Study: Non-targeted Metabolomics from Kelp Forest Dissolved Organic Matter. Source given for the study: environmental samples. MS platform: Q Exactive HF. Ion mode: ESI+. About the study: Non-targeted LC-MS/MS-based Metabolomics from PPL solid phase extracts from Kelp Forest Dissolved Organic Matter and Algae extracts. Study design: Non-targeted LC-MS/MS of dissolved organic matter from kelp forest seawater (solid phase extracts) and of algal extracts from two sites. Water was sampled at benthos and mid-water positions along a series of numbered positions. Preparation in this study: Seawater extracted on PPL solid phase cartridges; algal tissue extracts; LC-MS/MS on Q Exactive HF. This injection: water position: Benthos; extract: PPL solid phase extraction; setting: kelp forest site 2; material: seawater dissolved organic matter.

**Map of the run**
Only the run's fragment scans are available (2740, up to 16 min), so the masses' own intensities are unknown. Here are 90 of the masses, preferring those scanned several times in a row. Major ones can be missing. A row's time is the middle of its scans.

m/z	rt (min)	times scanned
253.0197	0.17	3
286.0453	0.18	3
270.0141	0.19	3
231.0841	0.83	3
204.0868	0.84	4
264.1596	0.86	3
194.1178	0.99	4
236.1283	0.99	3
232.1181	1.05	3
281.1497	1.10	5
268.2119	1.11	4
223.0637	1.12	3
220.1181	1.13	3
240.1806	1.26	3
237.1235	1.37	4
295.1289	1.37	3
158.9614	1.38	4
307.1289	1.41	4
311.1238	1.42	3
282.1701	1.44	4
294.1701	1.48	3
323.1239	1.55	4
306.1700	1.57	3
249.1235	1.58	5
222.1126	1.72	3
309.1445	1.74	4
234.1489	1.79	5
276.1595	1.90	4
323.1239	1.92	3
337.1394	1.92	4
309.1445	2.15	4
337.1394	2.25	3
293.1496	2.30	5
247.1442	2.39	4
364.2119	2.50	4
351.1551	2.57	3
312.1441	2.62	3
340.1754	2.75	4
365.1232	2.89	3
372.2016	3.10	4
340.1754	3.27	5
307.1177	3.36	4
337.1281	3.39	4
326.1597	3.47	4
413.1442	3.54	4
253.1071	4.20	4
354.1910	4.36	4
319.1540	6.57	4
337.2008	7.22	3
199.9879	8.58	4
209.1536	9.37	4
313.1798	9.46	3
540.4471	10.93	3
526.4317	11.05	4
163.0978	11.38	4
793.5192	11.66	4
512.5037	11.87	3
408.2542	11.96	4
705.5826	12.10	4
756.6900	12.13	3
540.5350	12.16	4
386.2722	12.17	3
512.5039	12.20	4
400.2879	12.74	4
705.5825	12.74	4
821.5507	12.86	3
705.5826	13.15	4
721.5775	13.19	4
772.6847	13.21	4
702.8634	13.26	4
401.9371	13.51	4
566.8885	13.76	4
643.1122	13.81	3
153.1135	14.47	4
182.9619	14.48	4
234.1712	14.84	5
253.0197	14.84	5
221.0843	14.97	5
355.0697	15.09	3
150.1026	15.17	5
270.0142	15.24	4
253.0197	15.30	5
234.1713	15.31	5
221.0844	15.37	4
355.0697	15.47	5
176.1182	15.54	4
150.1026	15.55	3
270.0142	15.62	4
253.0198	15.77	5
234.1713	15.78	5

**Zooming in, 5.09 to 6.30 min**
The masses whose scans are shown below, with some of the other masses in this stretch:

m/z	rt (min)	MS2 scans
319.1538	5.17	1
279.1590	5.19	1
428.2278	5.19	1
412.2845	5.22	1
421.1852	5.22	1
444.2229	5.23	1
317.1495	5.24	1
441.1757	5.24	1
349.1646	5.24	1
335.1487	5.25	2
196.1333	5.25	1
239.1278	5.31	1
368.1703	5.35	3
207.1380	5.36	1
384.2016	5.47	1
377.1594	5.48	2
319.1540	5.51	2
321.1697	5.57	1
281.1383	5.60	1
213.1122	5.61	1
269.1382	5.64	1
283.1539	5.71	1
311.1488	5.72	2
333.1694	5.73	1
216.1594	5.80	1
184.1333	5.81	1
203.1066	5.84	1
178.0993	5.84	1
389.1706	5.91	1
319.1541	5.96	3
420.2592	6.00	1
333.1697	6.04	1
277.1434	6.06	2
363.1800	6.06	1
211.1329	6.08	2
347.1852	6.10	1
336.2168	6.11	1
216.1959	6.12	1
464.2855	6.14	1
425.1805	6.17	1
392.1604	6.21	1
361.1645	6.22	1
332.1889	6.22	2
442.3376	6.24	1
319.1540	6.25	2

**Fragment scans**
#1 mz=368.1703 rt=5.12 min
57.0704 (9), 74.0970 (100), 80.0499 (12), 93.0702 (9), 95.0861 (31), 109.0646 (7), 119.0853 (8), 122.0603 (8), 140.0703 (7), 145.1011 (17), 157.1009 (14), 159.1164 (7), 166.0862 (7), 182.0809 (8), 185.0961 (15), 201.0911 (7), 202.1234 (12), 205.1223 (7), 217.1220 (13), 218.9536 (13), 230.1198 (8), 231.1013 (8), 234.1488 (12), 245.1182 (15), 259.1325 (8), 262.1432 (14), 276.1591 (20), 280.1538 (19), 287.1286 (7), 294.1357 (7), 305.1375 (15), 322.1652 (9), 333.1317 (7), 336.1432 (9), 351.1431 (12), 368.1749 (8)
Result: Tentative composition C18H26NO7+.
Annotated peaks:
57.0704 C4H9+
93.0702 C7H9+
95.0861 C7H11+
109.0646 C7H9O+
119.0853 C9H11+
145.1011 C11H13+
157.1009 C12H13+
159.1164 C12H15+
166.0862 C9H12NO2+
182.0809 C9H12NO3+
185.0961 C13H13O+
201.0911 C13H13O2+
202.1234 C13H16NO+
205.1223 C13H17O2+
217.1220 C14H17O2+
231.1013 C14H15O3+
234.1488 C14H20NO2+
245.1182 C15H17O3+
287.1286 C17H19O4+
322.1652 C17H24NO5+ (CH2O2 lost)
368.1749 C18H26NO7+ precursor

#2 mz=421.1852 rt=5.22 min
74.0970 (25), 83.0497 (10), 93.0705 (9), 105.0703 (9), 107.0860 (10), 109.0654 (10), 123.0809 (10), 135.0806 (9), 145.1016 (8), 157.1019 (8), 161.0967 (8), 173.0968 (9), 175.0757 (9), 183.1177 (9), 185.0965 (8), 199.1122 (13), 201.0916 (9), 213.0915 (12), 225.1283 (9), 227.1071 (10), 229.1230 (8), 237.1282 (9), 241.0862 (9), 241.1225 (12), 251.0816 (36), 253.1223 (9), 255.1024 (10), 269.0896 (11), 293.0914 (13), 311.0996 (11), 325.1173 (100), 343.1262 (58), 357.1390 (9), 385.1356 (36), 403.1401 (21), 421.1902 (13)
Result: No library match. No confident formula. Neutral losses: C6H12O6 to 241.1225. Fragments with one fitting formula: 157.1019 C12H13+, 145.1016 C11H13+, 135.0806 C9H11O+, 123.0809 C8H11O+, 109.0654 C7H9O+, 107.0860 C8H11+, 105.0703 C8H9+, 93.0705 C7H9+, 83.0497 C5H7O+, 74.0970 C4H12N+.

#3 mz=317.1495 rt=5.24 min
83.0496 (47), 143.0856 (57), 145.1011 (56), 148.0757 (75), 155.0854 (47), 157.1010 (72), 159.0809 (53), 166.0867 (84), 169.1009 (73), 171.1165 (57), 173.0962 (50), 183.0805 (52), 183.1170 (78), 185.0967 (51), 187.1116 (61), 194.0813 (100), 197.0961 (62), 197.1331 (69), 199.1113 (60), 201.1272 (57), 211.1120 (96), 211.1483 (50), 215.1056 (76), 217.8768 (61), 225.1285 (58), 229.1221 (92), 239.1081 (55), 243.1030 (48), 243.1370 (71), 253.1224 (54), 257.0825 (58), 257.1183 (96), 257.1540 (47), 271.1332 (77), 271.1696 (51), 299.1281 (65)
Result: Composition C17H21N2O4+; not identified further. This scan alone may not settle the call.
Annotated peaks:
83.0496 C5H7O+
143.0856 C11H11+
145.1011 C11H13+
148.0757 C9H10NO+
155.0854 C12H11+
157.1010 C12H13+
159.0809 C11H11O+
166.0867 C9H12NO2+
169.1009 C13H13+
171.1165 C13H15+
173.0962 C12H13O+
183.0805 C13H11O+
183.1170 C14H15+
185.0967 C13H13O+
187.1116 C13H15O+
194.0813 C10H12NO3+
197.0961 C14H13O+
197.1331 C15H17+
199.1113 C14H15O+
201.1272 C14H17O+
211.1120 C15H15O+
211.1483 C16H19+
225.1285 C16H17O+ (CH4N2O3 lost)
229.1221 C15H17O2+ (C2H4N2O2 lost)
239.1081 C16H15O2+ (CH6N2O2 lost)
243.1030 C15H15O3+ (C2H6N2O lost)
257.1183 C16H17O3+ (CH4N2O lost)

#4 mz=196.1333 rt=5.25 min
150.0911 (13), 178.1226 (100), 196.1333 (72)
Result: Composition C11H18NO2+; not identified further.
Annotated peaks:
150.0911 C9H12NO+ (C2H6O lost)
178.1226 C11H16NO+ (H2O lost)
196.1333 C11H18NO2+ precursor

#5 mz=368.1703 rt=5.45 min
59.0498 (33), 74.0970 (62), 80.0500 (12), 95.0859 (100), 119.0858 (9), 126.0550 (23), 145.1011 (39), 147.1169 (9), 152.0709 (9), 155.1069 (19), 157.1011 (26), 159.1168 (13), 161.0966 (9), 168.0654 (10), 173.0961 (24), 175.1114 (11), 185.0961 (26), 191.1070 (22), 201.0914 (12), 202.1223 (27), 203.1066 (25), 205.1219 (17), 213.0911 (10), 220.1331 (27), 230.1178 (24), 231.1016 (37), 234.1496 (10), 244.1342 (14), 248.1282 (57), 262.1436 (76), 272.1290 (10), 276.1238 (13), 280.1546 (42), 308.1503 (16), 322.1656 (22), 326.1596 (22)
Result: Composition C18H26NO7+; not identified further.
Annotated peaks:
59.0498 C3H7O+
74.0970 C4H12N+
80.0500 C5H6N+
95.0859 C7H11+
119.0858 C9H11+
126.0550 C6H8NO2+
145.1011 C11H13+
147.1169 C11H15+
152.0709 C8H10NO2+
155.1069 C9H15O2+
157.1011 C12H13+
159.1168 C12H15+
161.0966 C11H13O+
168.0654 C8H10NO3+
173.0961 C12H13O+
175.1114 C12H15O+
185.0961 C13H13O+
191.1070 C12H15O2+
201.0914 C13H13O2+
202.1223 C13H16NO+
203.1066 C13H15O2+
205.1219 C13H17O2+
220.1331 C13H18NO2+
230.1178 C14H16NO2+
231.1016 C14H15O3+
234.1496 C14H20NO2+
244.1342 C15H18NO2+
248.1282 C14H18NO3+
262.1436 C15H20NO3+
272.1290 C16H18NO3+
276.1238 C15H18NO4+ (C3H8O3 lost)
280.1546 C15H22NO4+ (C3H4O3 lost)
308.1503 C16H22NO5+ (C2H4O2 lost)
322.1656 C17H24NO5+ (CH2O2 lost)
326.1596 C16H24NO6+ (C2H2O lost)

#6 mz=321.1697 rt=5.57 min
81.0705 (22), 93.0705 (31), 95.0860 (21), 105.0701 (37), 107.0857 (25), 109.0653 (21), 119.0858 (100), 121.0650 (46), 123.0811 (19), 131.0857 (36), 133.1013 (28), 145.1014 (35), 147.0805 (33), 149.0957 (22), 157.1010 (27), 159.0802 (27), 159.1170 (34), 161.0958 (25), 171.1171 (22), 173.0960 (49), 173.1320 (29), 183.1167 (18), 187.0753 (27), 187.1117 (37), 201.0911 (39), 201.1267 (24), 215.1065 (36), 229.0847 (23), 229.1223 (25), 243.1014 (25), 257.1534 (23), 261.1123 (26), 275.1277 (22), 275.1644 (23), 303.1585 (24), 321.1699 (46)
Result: Likely formula C18H24O5 ([M+H]+, ion C18H25O5+).
Annotated peaks:
81.0705 C6H9+
93.0705 C7H9+
95.0860 C7H11+
105.0701 C8H9+
107.0857 C8H11+
109.0653 C7H9O+
119.0858 C9H11+
121.0650 C8H9O+
123.0811 C8H11O+
131.0857 C10H11+
133.1013 C10H13+
145.1014 C11H13+
147.0805 C10H11O+
149.0957 C10H13O+
157.1010 C12H13+
159.0802 C11H11O+
159.1170 C12H15+
161.0958 C11H13O+
171.1171 C13H15+
173.0960 C12H13O+
173.1320 C13H17+
183.1167 C14H15+
187.0753 C12H11O2+
187.1117 C13H15O+
201.0911 C13H13O2+
215.1065 C14H15O2+
229.1223 C15H17O2+ (C3H8O3 lost)
243.1014 C15H15O3+
257.1534 C17H21O2+ (CH2O2 + H2O lost)
261.1123 C15H17O4+ (C3H8O lost)
275.1277 C16H19O4+ (C2H6O lost)
275.1644 C17H23O3+ (CH2O2 lost)
321.1699 C18H25O5+ precursor

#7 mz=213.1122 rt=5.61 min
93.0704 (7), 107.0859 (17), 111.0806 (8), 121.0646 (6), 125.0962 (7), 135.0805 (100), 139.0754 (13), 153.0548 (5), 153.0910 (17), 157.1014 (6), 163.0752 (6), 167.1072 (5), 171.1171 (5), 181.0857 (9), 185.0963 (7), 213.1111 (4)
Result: Composition C11H17O4+; not identified further.
Annotated peaks:
93.0704 C7H9+
107.0859 C8H11+
111.0806 C7H11O+
121.0646 C8H9O+ (C3H8O3 lost)
125.0962 C8H13O+ (C3H4O3 lost)
135.0805 C9H11O+ (C2H6O3 lost)
139.0754 C8H11O2+ (C3H6O2 lost)
153.0548 C8H9O3+ (C3H8O lost)
153.0910 C9H13O2+ (C2H4O2 lost)
163.0752 C10H11O2+
167.1072 C10H15O2+ (CH2O2 lost)
181.0857 C10H13O3+ (CH4O lost)
213.1111 C11H17O4+ precursor

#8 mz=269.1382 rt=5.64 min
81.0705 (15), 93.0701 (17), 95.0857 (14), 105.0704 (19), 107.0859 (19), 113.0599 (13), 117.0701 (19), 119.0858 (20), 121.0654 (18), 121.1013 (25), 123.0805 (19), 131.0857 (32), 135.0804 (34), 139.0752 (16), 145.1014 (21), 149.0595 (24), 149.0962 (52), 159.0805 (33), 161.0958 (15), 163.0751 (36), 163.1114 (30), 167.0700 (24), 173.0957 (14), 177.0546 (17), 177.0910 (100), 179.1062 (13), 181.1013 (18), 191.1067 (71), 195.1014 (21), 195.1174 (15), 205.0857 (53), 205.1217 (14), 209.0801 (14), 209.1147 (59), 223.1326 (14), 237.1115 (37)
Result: Likely formula C14H20O5 ([M+H]+, ion C14H21O5+).
Annotated peaks:
81.0705 C6H9+
93.0701 C7H9+
95.0857 C7H11+
105.0704 C8H9+
107.0859 C8H11+
113.0599 C6H9O2+
117.0701 C9H9+
119.0858 C9H11+
121.0654 C8H9O+
121.1013 C9H13+
123.0805 C8H11O+
131.0857 C10H11+
135.0804 C9H11O+
139.0752 C8H11O2+
145.1014 C11H13+
149.0595 C9H9O2+
149.0962 C10H13O+
159.0805 C11H11O+
161.0958 C11H13O+
163.0751 C10H11O2+
163.1114 C11H15O+
167.0700 C9H11O3+
173.0957 C12H13O+
177.0910 C11H13O2+ (C3H8O3 lost)
179.1062 C11H15O2+ (C3H6O3 lost)
191.1067 C12H15O2+ (C2H6O3 lost)
195.1014 C11H15O3+ (C3H6O2 lost)
205.0857 C12H13O3+
223.1326 C13H19O3+ (CH2O2 lost)

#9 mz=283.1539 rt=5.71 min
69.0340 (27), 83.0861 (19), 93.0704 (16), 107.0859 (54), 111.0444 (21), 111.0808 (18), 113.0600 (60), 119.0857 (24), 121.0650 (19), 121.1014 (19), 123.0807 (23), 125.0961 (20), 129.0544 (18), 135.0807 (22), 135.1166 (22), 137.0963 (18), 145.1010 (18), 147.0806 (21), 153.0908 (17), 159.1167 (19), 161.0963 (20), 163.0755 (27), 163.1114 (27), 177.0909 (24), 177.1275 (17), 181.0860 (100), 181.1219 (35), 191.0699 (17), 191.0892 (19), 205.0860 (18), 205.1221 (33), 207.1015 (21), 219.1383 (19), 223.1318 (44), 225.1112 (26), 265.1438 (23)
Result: Likely formula C15H22O5 ([M+H]+, ion C15H23O5+).
Annotated peaks:
69.0340 C4H5O+
83.0861 C6H11+
93.0704 C7H9+
107.0859 C8H11+
111.0444 C6H7O2+
111.0808 C7H11O+
113.0600 C6H9O2+
119.0857 C9H11+
121.0650 C8H9O+
121.1014 C9H13+
123.0807 C8H11O+
125.0961 C8H13O+
129.0544 C6H9O3+
135.0807 C9H11O+
135.1166 C10H15+
137.0963 C9H13O+
145.1010 C11H13+
147.0806 C10H11O+
153.0908 C9H13O2+
159.1167 C12H15+
161.0963 C11H13O+
163.0755 C10H11O2+
163.1114 C11H15O+
177.0909 C11H13O2+
177.1275 C12H17O+
181.0860 C10H13O3+
181.1219 C11H17O2+
205.0860 C12H13O3+
205.1221 C13H17O2+ (C2H6O3 lost)
207.1015 C12H15O3+ (C3H8O2 lost)
219.1383 C14H19O2+ (CH2O2 + H2O lost)
265.1438 C15H21O4+ (H2O lost)

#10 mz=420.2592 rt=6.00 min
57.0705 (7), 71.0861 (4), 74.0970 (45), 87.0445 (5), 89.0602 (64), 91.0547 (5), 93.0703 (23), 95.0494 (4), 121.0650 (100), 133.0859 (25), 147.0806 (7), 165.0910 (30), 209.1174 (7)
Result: Composition C20H38NO8+; not identified further. Likely class: Phenol ethers.
Annotated peaks:
57.0705 C4H9+
71.0861 C5H11+
87.0445 C4H7O2+
89.0602 C4H9O2+
91.0547 C7H7+
93.0703 C7H9+
95.0494 C6H7O+
121.0650 C8H9O+
133.0859 C6H13O3+
147.0806 C10H11O+
165.0910 C10H13O2+
209.1174 C12H17O3+

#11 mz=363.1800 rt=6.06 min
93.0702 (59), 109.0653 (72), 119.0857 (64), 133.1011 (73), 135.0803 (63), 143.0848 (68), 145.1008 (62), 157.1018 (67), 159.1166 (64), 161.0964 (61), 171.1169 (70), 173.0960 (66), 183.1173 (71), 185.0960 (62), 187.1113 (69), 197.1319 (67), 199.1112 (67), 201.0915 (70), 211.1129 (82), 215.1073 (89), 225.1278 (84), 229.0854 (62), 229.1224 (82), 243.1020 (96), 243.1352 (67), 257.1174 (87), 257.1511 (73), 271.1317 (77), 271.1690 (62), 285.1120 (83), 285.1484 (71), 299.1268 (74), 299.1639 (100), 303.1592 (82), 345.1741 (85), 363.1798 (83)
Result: Likely formula C20H26O6 ([M+H]+, ion C20H27O6+).
Annotated peaks:
93.0702 C7H9+
109.0653 C7H9O+
119.0857 C9H11+
133.1011 C10H13+
135.0803 C9H11O+
145.1008 C11H13+
157.1018 C12H13+
159.1166 C12H15+
161.0964 C11H13O+
171.1169 C13H15+
173.0960 C12H13O+
183.1173 C14H15+
185.0960 C13H13O+
187.1113 C13H15O+
201.0915 C13H13O2+
211.1129 C15H15O+
215.1073 C14H15O2+
225.1278 C16H17O+
229.1224 C15H17O2+
243.1020 C15H15O3+
257.1174 C16H17O3+
271.1690 C18H23O2+ (C2H4O4 lost)
285.1120 C17H17O4+
285.1484 C18H21O3+ (C2H6O3 lost)
303.1592 C18H23O4+ (C2H4O2 lost)
363.1798 C20H27O6+ precursor

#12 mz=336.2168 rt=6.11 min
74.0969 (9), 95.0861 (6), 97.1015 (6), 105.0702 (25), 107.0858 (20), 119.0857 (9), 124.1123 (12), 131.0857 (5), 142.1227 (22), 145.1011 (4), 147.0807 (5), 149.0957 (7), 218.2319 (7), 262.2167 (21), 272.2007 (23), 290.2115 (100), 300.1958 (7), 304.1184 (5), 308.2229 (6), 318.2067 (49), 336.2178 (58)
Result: Composition C19H30NO4+; not identified further.
Annotated peaks:
74.0969 C4H12N+
95.0861 C7H11+
97.1015 C7H13+
105.0702 C8H9+
107.0858 C8H11+
119.0857 C9H11+
124.1123 C8H14N+
131.0857 C10H11+
142.1227 C8H16NO+
145.1011 C11H13+
147.0807 C10H11O+
149.0957 C10H13O+
262.2167 C17H28NO+ (C2H2O3 lost)
272.2007 C18H26NO+ (CH2O2 + H2O lost)
290.2115 C18H28NO2+ (CH2O2 lost)
300.1958 C19H26NO2+ (2 H2O lost)
308.2229 C18H30NO3+ (CO lost)
318.2067 C19H28NO3+ (H2O lost)
336.2178 C19H30NO4+ precursor

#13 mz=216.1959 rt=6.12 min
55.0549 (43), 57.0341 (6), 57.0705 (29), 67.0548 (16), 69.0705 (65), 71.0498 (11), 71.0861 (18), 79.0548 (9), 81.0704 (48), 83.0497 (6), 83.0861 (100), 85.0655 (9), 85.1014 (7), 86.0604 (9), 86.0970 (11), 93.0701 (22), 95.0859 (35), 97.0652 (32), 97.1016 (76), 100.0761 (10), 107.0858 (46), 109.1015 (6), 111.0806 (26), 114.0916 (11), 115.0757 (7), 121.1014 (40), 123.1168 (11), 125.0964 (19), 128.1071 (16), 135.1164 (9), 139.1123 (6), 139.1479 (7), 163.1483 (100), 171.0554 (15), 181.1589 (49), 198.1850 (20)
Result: Composition C12H26NO2+; not identified further. Likely class: Fatty Acyls.
Annotated peaks:
55.0549 C4H7+
57.0341 C3H5O+
57.0705 C4H9+
67.0548 C5H7+
69.0705 C5H9+
71.0498 C4H7O+
71.0861 C5H11+
79.0548 C6H7+
81.0704 C6H9+
83.0497 C5H7O+
83.0861 C6H11+
85.0655 C5H9O+
85.1014 C6H13+
86.0604 C4H8NO+
86.0970 C5H12N+
93.0701 C7H9+
95.0859 C7H11+
97.0652 C6H9O+
97.1016 C7H13+
100.0761 C5H10NO+
107.0858 C8H11+
109.1015 C8H13+
111.0806 C7H11O+
114.0916 C6H12NO+
115.0757 C6H11O2+
121.1014 C9H13+
123.1168 C9H15+
128.1071 C7H14NO+ (C5H12O lost)
135.1164 C10H15+
139.1123 C9H15O+
139.1479 C10H19+ (C2H7NO2 lost)
163.1483 C12H19+ (2 H2O + NH3 lost)
181.1589 C12H21O+ (H2O + NH3 lost)
198.1850 C12H24NO+ (H2O lost)

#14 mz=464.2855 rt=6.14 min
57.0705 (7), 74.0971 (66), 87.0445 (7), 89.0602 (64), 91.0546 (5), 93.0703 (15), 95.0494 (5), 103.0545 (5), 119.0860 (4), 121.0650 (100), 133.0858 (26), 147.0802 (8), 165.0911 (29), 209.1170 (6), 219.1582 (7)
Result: Composition C22H42NO9+; not identified further. Likely class: Phenol ethers.
Annotated peaks:
57.0705 C4H9+
87.0445 C4H7O2+
89.0602 C4H9O2+
91.0546 C7H7+
93.0703 C7H9+
95.0494 C6H7O+
103.0545 C8H7+
119.0860 C9H11+
121.0650 C8H9O+
133.0858 C6H13O3+
147.0802 C10H11O+
165.0911 C10H13O2+
209.1170 C12H17O3+

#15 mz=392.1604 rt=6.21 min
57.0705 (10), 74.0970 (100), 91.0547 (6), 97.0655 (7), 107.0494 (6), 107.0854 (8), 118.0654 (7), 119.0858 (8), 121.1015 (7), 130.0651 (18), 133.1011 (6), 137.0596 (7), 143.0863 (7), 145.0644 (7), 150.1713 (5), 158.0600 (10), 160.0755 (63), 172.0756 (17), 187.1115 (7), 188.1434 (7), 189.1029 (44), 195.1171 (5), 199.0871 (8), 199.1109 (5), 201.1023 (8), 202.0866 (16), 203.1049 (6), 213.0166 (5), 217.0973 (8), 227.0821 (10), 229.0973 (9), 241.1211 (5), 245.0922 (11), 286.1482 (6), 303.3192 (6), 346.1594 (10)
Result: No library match. No confident formula. Fragments with one fitting formula: 172.0756 C11H10NO+, 158.0600 C10H8NO+, 143.0863 C11H11+, 133.1011 C10H13+, 130.0651 C9H8N+, 121.1015 C9H13+, 119.0858 C9H11+, 118.0654 C8H8N+, 107.0854 C8H11+, 107.0494 C7H7O+, 97.0655 C6H9O+, 91.0547 C7H7+, 74.0970 C4H12N+, 57.0705 C4H9+.

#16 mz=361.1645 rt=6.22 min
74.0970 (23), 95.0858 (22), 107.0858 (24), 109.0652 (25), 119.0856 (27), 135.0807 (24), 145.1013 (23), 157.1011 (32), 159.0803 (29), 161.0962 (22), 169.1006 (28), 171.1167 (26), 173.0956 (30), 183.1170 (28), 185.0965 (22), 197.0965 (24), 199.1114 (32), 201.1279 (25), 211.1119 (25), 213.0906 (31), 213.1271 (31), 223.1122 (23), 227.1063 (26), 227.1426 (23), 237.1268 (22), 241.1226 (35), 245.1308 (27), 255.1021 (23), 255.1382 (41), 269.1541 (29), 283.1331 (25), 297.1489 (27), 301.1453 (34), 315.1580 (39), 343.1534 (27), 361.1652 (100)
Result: Composition C20H25O6+; not identified further.
Annotated peaks:
95.0858 C7H11+
107.0858 C8H11+
109.0652 C7H9O+
119.0856 C9H11+
135.0807 C9H11O+
145.1013 C11H13+
157.1011 C12H13+
159.0803 C11H11O+
161.0962 C11H13O+
171.1167 C13H15+
173.0956 C12H13O+
183.1170 C14H15+
185.0965 C13H13O+
197.0965 C14H13O+
199.1114 C14H15O+
201.1279 C14H17O+
211.1119 C15H15O+
213.0906 C14H13O2+
213.1271 C15H17O+
223.1122 C16H15O+
227.1063 C15H15O2+
227.1426 C16H19O+
241.1226 C16H17O2+
255.1021 C16H15O3+
255.1382 C17H19O2+
269.1541 C18H21O2+ (C2H4O4 lost)
283.1331 C18H19O3+ (C2H6O3 lost)
297.1489 C19H21O3+ (CH2O2 + H2O lost)
361.1652 C20H25O6+ precursor

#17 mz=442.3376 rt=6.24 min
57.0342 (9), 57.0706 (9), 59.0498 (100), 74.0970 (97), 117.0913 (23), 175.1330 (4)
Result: Composition C21H48NO8+; not identified further. Likely class: Organooxygen compounds.
Annotated peaks:
57.0342 C3H5O+
57.0706 C4H9+
59.0498 C3H7O+
117.0913 C6H13O2+
175.1330 C9H19O3+

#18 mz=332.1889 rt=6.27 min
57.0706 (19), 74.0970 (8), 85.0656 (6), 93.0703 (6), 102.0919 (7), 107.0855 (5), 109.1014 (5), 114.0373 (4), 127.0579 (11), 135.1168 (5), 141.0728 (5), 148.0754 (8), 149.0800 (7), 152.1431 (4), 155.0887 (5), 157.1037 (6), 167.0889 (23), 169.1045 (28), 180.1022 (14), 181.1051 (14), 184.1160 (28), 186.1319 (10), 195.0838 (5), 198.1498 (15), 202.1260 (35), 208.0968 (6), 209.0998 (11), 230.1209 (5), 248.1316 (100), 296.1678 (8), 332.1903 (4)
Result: Likely formula C16H29NO4S ([M+H]+, ion C16H30NO4S+).
Annotated peaks:
57.0706 C4H9+
74.0970 C4H12N+
85.0656 C5H9O+
93.0703 C7H9+
102.0919 C5H12NO+
107.0855 C8H11+
109.1014 C8H13+
114.0373 C5H8NS+
127.0579 C7H11S+
135.1168 C10H15+
141.0728 C8H13S+
148.0754 C9H10NO+
152.1431 C10H18N+
155.0887 C9H15S+
167.0889 C10H15S+
169.1045 C10H17S+
180.1022 C10H14NO2+
181.1051 C11H17S+
184.1160 C10H18NS+
186.1319 C10H20NS+
198.1498 C11H20NO2+
202.1260 C10H20NOS+
230.1209 C11H20NO2S+
248.1316 C11H22NO3S+ (C5H8O lost)
296.1678 C16H26NO2S+ (2 H2O lost)
332.1903 C16H30NO4S+ precursor

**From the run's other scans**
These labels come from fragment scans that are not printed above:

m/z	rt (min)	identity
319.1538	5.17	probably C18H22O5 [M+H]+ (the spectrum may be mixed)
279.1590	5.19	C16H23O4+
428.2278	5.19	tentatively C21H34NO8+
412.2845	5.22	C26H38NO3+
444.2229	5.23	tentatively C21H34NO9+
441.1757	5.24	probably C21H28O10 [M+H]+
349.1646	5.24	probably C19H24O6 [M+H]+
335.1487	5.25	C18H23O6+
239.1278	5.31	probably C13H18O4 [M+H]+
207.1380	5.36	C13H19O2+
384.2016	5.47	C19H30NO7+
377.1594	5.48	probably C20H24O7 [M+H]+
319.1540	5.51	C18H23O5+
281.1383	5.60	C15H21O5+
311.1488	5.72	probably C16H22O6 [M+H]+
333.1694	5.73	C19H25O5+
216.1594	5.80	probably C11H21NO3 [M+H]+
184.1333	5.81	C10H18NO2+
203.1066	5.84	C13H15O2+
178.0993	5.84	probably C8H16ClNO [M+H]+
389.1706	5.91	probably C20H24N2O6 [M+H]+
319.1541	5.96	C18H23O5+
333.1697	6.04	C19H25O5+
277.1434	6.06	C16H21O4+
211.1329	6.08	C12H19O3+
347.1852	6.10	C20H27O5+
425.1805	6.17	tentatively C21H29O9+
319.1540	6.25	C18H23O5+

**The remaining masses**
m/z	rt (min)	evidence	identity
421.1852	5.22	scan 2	unassigned
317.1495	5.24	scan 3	probably C17H21N2O4+
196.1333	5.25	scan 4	C11H18NO2+
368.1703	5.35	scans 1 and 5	tentatively C18H26NO7+
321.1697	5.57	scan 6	probably C18H24O5 [M+H]+
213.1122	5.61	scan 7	C11H17O4+
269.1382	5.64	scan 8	probably C14H20O5 [M+H]+
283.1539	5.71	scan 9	probably C15H22O5 [M+H]+
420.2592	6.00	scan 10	C20H38NO8+, in a PEG-type series, so probably a contaminant
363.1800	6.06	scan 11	probably C20H26O6 [M+H]+
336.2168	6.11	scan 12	C19H30NO4+
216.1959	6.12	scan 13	C12H26NO2+
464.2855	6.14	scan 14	C22H42NO9+, in a PEG-type series, so probably a contaminant
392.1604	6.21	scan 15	unassigned
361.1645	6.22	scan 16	C20H25O6+
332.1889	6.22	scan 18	probably C16H29NO4S [M+H]+
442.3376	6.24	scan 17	C21H48NO8+